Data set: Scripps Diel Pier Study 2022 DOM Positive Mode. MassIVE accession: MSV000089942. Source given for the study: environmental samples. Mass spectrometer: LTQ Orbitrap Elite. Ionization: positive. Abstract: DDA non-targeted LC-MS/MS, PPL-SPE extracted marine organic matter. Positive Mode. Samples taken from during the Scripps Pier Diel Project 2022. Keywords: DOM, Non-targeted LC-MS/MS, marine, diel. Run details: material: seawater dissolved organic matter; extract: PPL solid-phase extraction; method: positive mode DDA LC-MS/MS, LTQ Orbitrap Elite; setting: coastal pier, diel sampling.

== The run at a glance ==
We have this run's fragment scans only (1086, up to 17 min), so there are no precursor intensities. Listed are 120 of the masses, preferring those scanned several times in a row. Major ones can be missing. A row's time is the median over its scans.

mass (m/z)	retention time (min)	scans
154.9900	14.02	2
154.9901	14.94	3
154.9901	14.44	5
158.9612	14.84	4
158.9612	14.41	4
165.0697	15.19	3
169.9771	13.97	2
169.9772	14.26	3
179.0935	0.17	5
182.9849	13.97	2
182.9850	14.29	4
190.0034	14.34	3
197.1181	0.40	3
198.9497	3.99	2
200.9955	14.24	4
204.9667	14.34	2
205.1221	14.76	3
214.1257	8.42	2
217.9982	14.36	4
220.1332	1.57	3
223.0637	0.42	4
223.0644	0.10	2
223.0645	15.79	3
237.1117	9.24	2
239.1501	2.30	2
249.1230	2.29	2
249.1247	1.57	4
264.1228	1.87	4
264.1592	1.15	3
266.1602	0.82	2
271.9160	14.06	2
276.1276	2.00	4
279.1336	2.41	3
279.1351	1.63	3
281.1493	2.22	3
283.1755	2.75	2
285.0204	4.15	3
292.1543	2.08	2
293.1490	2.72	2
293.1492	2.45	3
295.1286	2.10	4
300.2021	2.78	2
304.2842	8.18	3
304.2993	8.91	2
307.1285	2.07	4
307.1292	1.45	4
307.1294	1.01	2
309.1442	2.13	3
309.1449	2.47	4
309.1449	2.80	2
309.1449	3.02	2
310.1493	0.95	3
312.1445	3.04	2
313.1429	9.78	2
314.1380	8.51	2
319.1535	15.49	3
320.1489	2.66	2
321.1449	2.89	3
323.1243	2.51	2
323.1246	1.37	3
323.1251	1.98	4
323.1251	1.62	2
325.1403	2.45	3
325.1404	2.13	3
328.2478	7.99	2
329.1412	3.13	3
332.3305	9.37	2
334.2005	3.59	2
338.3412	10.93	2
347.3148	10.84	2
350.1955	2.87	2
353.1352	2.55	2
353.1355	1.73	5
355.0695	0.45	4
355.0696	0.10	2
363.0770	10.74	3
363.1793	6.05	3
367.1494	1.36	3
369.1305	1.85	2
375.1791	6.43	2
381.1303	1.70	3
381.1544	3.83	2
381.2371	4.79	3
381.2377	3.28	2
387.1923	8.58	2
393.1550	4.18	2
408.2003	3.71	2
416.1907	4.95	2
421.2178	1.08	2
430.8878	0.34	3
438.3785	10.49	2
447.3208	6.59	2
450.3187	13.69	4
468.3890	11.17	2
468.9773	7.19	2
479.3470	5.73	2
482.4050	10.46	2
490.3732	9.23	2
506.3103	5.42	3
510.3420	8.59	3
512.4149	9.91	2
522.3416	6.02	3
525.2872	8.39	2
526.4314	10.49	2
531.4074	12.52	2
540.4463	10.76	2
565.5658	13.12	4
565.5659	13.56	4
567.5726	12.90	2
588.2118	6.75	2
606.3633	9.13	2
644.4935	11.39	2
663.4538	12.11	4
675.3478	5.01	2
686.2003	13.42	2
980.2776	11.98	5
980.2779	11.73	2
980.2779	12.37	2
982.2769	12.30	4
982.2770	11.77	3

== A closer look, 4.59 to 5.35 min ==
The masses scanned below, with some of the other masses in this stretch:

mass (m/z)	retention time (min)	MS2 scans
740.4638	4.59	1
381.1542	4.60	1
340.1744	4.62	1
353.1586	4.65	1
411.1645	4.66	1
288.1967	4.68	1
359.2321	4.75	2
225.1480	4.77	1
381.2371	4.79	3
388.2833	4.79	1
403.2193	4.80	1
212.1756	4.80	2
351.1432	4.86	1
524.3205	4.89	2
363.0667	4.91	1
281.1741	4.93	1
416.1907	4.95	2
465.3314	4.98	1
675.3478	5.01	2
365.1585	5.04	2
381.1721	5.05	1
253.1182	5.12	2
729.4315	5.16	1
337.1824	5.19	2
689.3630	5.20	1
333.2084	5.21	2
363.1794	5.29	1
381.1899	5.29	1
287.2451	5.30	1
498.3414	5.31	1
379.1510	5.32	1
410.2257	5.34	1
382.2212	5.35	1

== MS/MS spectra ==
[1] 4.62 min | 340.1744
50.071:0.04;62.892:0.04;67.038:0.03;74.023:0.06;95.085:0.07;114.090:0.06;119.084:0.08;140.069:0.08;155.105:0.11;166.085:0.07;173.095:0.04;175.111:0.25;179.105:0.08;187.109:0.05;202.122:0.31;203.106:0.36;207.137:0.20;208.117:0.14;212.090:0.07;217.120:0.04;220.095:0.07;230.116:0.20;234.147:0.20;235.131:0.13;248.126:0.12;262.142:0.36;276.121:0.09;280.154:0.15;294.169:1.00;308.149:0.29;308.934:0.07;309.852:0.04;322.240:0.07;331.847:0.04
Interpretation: Ion C17H26NO6+, likely [M+H]+ of C17H25NO6; structure open. Class: Carboxylic acids and derivatives.
Peak formulas, by exact mass: m/z 74.023 C2H4NO2+ | m/z 95.085 C7H11+ | m/z 114.090 C6H12NO+ | m/z 119.084 C9H11+ | m/z 140.069 C7H10NO2+ | m/z 166.085 C9H12NO2+ loss of C8H14O4 | m/z 173.095 C12H13O+ loss of C5H13NO5 | m/z 175.111 C12H15O+ loss of C5H11NO5 | m/z 202.122 C13H16NO+ loss of C4H10O5 | m/z 203.106 C13H15O2+ loss of C4H11NO4 | m/z 207.137 C13H19O2+ loss of C4H7NO4 | m/z 208.117 C8H18NO5+ loss of C9H8O | m/z 212.090 C10H14NO4+ loss of C7H12O2 | m/z 220.095 C12H14NO3+ loss of C5H12O3 | m/z 234.147 C14H20NO2+ loss of C3H6O4 | m/z 235.131 C14H19O3+ loss of C3H7NO3 | m/z 262.142 C15H20NO3+ loss of C2H6O3 | m/z 276.121 C15H18NO4+ | m/z 280.154 C15H22NO4+ loss of C2H4O2 | m/z 294.169 C16H24NO4+ loss of CH2O2 | m/z 308.149 C16H22NO5+ loss of CH4O

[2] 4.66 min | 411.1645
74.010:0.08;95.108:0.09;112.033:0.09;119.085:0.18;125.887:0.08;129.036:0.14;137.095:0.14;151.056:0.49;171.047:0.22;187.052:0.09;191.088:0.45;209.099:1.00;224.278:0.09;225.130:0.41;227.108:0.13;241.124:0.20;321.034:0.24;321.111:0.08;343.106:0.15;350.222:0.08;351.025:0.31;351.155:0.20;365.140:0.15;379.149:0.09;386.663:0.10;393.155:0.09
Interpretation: Best ion formula, uncertain: C20H27O9+. Another ion of the same compound would help confirm this.

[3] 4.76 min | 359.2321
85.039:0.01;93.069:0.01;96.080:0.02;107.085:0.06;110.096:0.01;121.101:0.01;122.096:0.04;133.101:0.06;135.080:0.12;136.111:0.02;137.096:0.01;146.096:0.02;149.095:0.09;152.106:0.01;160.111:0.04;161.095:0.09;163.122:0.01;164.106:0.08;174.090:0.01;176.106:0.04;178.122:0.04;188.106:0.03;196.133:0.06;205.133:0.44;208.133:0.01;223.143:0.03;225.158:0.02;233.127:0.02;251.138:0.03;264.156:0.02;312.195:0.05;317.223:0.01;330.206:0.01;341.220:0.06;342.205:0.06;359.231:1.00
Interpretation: Ion formula C21H31N2O3+; adduct and structure open.
Peak formulas, by exact mass: m/z 96.080 C6H10N+ | m/z 107.085 C8H11+ | m/z 122.096 C8H12N+ | m/z 133.101 C10H13+ | m/z 135.080 C9H11O+ | m/z 136.111 C9H14N+ | m/z 149.095 C10H13O+ | m/z 160.111 C11H14N+ loss of C10H17NO3 | m/z 161.095 C11H13O+ loss of C10H18N2O2 | m/z 164.106 C10H14NO+ loss of C11H17NO2 | m/z 176.106 C11H14NO+ loss of C10H17NO2 | m/z 178.122 C11H16NO+ loss of C10H15NO2 | m/z 188.106 C12H14NO+ loss of C9H17NO2 | m/z 196.133 C11H18NO2+ loss of C10H13NO | m/z 205.133 C12H17N2O+ loss of C9H14O2 | m/z 223.143 C12H19N2O2+ loss of C9H12O | m/z 225.158 C12H21N2O2+ loss of C9H10O | m/z 233.127 C13H17N2O2+ loss of C8H14O | m/z 251.138 C13H19N2O3+ loss of C8H12 | m/z 312.195 C20H26NO2+ loss of CH5NO | m/z 341.220 C21H29N2O2+ loss of H2O | m/z 342.205 C21H28NO3+ loss of NH3 | m/z 359.231 C21H31N2O3+ precursor

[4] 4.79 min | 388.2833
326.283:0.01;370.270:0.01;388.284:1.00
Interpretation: Ion formula C24H38NO3+; adduct and structure open. This scan alone may not settle the call.

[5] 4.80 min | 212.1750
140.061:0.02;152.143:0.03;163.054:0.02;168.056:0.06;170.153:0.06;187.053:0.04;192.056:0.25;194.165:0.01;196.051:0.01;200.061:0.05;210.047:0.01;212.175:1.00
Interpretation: Best ion formula, uncertain: C11H22N3O+. The call may need more than this one scan.

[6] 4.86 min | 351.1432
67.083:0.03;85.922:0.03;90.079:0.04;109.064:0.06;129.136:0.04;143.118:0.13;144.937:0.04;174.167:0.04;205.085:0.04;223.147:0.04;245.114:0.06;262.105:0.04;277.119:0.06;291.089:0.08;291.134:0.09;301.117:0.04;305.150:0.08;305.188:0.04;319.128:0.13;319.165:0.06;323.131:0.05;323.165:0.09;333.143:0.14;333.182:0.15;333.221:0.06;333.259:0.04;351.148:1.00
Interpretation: Losses from the precursor: C6H10O4 to 205.085. By mass alone: 143.118 C7H15N2O+, 109.064 C7H9O+.

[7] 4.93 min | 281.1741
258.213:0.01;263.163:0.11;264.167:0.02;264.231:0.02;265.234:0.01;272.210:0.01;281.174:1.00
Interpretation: Ion formula C16H25O4+; adduct and structure open.
Peak formulas, by exact mass: m/z 263.163 C16H23O3+ loss of H2O | m/z 281.174 C16H25O4+ precursor

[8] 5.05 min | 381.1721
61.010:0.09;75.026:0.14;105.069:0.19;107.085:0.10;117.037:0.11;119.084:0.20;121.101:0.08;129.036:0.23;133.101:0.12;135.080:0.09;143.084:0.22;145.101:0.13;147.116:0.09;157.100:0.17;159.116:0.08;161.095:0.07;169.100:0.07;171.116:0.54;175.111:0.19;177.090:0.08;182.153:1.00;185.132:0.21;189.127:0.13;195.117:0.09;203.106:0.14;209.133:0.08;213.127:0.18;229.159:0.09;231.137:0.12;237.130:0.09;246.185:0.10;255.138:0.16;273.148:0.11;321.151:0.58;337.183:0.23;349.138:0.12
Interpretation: Losses from the precursor: CO2 to 337.183, C2H4O2 to 321.151. By mass alone: 171.116 C13H15+, 169.100 C13H13+, 159.116 C12H15+, 157.100 C12H13+, 147.116 C11H15+, 145.101 C11H13+, 135.080 C9H11O+, 133.101 C10H13+, 121.101 C9H13+, 107.085 C8H11+, 105.069 C8H9+.

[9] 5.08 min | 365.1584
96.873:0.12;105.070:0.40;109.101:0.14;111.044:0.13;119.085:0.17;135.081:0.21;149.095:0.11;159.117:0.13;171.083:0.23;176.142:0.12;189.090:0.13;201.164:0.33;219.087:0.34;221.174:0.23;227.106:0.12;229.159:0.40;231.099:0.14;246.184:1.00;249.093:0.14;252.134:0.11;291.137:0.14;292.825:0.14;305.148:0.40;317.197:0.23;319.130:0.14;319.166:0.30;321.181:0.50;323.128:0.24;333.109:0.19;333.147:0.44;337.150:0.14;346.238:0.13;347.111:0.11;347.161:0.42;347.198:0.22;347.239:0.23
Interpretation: By mass alone: 159.117 C12H15+, 149.095 C10H13O+, 119.085 C9H11+, 109.101 C8H13+, 105.070 C8H9+.

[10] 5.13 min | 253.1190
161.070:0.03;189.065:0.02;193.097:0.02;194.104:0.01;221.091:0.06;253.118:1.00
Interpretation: Ion C12H17N2O4+, likely [M+H]+ of C12H16N2O4; structure open. Class: Benzene and substituted derivatives.
Chance of each structure for C12H16N2O4 [M+H]+: COC(=O)Nc1cc(C)c(NC(=O)OC)cc1C (in silico), p=0.11 | methyl 3-[5-(3-methoxy-3-oxopropyl)pyrazin-2-yl]propanoate, COC(=O)CCc1cnc(CCC(=O)OC)cn1, p=0.07 | COC(=O)CCc1cnc(CCC(=O)OC)nc1, p=0.03 | none of these, p=0.79
Peak formulas, by exact mass: m/z 161.070 C9H9N2O+ loss of C3H8O3 | m/z 189.065 C10H9N2O2+ | m/z 193.097 C10H13N2O2+ loss of C2H4O2 | m/z 194.104 C10H14N2O2+• | m/z 221.091 C11H13N2O3+ loss of CH4O | m/z 253.118 C12H17N2O4+ precursor

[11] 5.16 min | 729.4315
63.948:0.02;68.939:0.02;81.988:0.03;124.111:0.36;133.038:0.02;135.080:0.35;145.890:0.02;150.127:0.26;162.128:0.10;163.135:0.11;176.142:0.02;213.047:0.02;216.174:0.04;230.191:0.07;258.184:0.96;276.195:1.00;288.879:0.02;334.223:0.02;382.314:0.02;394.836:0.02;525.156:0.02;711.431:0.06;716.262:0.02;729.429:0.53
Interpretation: Best ion formula, uncertain: C40H61N2O10+.
Peak formulas, by exact mass: m/z 124.111 C8H14N+ | m/z 135.080 C9H11O+ | m/z 150.127 C10H16N+ | m/z 162.128 C11H16N+ | m/z 163.135 C11H17N+• | m/z 216.174 C15H22N+ | m/z 258.184 C17H24NO+ | m/z 276.195 C17H26NO2+ | m/z 729.429 C40H61N2O10+ precursor

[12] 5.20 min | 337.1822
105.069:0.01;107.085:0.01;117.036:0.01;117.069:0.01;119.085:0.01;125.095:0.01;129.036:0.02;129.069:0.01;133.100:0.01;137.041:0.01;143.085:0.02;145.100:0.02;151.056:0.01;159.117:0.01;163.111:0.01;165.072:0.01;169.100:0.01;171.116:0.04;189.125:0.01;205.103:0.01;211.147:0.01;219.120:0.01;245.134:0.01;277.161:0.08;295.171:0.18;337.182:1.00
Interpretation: Best ion formula, uncertain: C19H29O3S+.
Peak formulas, by exact mass: m/z 105.069 C8H9+ | m/z 107.085 C8H11+ | m/z 117.036 C5H9OS+ | m/z 125.095 C8H13O+ | m/z 129.036 C6H9OS+ | m/z 137.041 C8H9S+ | m/z 143.085 C11H11+ loss of C8H18O3S | m/z 145.100 C11H13+ loss of C8H16O3S | m/z 151.056 C9H11S+ loss of C10H18O3 | m/z 165.072 C10H13S+ loss of C9H16O3 | m/z 171.116 C13H15+ loss of C6H14O3S | m/z 205.103 C13H17S+ loss of C6H12O3 | m/z 219.120 C14H19S+ loss of C5H10O3 | m/z 277.161 C17H25OS+ loss of C2H4O2 | m/z 295.171 C17H27O2S+ loss of C2H2O | m/z 337.182 C19H29O3S+ precursor

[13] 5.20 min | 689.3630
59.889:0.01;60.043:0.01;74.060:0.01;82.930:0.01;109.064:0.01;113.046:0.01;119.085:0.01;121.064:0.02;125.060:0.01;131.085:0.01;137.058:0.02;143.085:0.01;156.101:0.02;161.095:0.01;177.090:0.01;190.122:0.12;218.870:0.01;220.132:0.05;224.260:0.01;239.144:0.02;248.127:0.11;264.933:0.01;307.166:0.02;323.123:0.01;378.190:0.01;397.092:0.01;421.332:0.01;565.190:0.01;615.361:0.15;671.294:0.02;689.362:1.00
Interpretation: Losses from the precursor: C2H2O3 to 615.361. By mass alone: 161.095 C11H13O+, 156.101 C8H14NO2+, 143.085 C11H11+, 131.085 C10H11+, 121.064 C8H9O+, 119.085 C9H11+.

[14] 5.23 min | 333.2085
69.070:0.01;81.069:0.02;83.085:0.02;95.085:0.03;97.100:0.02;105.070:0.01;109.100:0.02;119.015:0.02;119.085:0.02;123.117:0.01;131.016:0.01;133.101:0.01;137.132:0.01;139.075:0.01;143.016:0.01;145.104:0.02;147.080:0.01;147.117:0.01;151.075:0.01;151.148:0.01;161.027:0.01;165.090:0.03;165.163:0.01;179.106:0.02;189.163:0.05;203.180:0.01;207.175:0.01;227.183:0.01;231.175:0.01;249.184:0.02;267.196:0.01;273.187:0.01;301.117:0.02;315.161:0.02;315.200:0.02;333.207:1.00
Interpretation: Losses from the precursor: C2H4O2 to 273.187. Candidate ion formulas, none certain: C17H33O4S+, score 0.84. The first would be C17H32O4S as [M+H]+. Assuming C17H33O4S+: fragments: 273.187 C15H29O2S+, 249.184 C16H25O2+, 227.183 C14H27S+, 189.163 C14H21+, 179.106 C11H15O2+, 165.163 C12H21+, 165.090 C10H13O2+, 151.148 C11H19+, 151.075 C9H11O2+, 147.117 C11H15+, 147.080 C10H11O+, 145.104 C8H17S+, 143.016 C6H7O2S+, 139.075 C8H11O2+, 137.132 C10H17+, 133.101 C10H13+, 131.016 C5H7O2S+, 123.117 C9H15+, 119.085 C9H11+, 119.015 C4H7O2S+, 109.100 C8H13+, 105.070 C8H9+, 97.100 C7H13+, 95.085 C7H11+, 83.085 C6H11+, 81.069 C6H9+, 69.070 C5H9+.

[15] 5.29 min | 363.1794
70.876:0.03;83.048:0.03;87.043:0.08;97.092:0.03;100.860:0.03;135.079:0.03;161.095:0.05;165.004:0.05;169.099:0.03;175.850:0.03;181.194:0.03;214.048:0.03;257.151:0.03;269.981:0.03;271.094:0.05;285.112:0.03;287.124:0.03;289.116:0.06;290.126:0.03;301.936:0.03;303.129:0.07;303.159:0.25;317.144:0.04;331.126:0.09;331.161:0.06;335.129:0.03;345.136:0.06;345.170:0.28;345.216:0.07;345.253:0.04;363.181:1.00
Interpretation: Ion C20H27O6+, likely [M+H]+ of C20H26O6; structure open.

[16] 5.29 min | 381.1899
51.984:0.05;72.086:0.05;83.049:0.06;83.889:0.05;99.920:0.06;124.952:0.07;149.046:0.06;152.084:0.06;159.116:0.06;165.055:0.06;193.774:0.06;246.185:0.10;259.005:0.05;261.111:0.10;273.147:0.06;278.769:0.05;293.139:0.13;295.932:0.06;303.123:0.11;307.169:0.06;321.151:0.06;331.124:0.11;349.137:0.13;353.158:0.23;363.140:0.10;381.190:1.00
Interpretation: Best ion formula, uncertain: C20H29O7+. This scan alone may not settle the call.

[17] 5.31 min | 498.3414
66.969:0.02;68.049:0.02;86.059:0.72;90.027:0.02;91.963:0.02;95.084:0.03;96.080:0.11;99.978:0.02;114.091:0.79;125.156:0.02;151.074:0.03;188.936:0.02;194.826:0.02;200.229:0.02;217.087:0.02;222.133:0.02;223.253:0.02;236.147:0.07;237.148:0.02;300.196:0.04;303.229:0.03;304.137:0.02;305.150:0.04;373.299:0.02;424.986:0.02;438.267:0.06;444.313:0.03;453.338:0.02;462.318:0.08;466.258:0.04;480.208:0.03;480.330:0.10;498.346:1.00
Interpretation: Losses from the precursor: H2O to 480.330, 2 H2O to 462.318. By mass alone: 114.091 C6H12NO+, 96.080 C6H10N+, 86.059 C4H8NO+.

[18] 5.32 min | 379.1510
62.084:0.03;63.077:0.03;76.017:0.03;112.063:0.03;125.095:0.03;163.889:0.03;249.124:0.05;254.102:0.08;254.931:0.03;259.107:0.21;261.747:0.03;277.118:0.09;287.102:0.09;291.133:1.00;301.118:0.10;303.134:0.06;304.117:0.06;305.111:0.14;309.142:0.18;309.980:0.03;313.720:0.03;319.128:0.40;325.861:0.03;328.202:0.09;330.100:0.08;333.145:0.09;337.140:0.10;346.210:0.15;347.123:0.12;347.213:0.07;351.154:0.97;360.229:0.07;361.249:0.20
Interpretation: Losses from the precursor: CO to 351.154, CH4O to 347.123, C2H2O to 337.140.

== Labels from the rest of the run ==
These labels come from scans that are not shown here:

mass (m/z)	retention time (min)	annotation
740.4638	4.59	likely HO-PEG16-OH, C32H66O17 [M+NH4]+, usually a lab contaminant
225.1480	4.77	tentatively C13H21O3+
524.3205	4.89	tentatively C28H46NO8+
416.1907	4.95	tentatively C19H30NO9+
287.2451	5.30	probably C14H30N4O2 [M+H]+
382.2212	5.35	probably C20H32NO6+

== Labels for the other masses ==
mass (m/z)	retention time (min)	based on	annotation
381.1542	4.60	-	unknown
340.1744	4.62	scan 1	probably C17H25NO6 [M+H]+
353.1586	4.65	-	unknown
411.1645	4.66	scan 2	tentatively C20H27O9+
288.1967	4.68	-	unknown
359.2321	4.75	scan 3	C21H31N2O3+
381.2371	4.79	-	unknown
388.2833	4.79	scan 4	probably C24H38NO3+
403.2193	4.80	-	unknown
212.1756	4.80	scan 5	tentatively C11H22N3O+
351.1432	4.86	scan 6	unknown
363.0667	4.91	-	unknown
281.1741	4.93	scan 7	C16H25O4+
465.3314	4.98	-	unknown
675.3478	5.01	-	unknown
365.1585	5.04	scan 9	unknown
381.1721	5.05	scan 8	unknown
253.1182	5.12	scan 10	probably C12H16N2O4 [M+H]+
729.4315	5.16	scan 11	tentatively C40H61N2O10+
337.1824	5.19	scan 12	tentatively C19H29O3S+
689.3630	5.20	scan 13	unknown
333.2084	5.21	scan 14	unknown
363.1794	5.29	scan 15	probably C20H26O6 [M+H]+
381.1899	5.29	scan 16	tentatively C20H29O7+
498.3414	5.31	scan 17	unknown
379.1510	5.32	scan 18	unknown
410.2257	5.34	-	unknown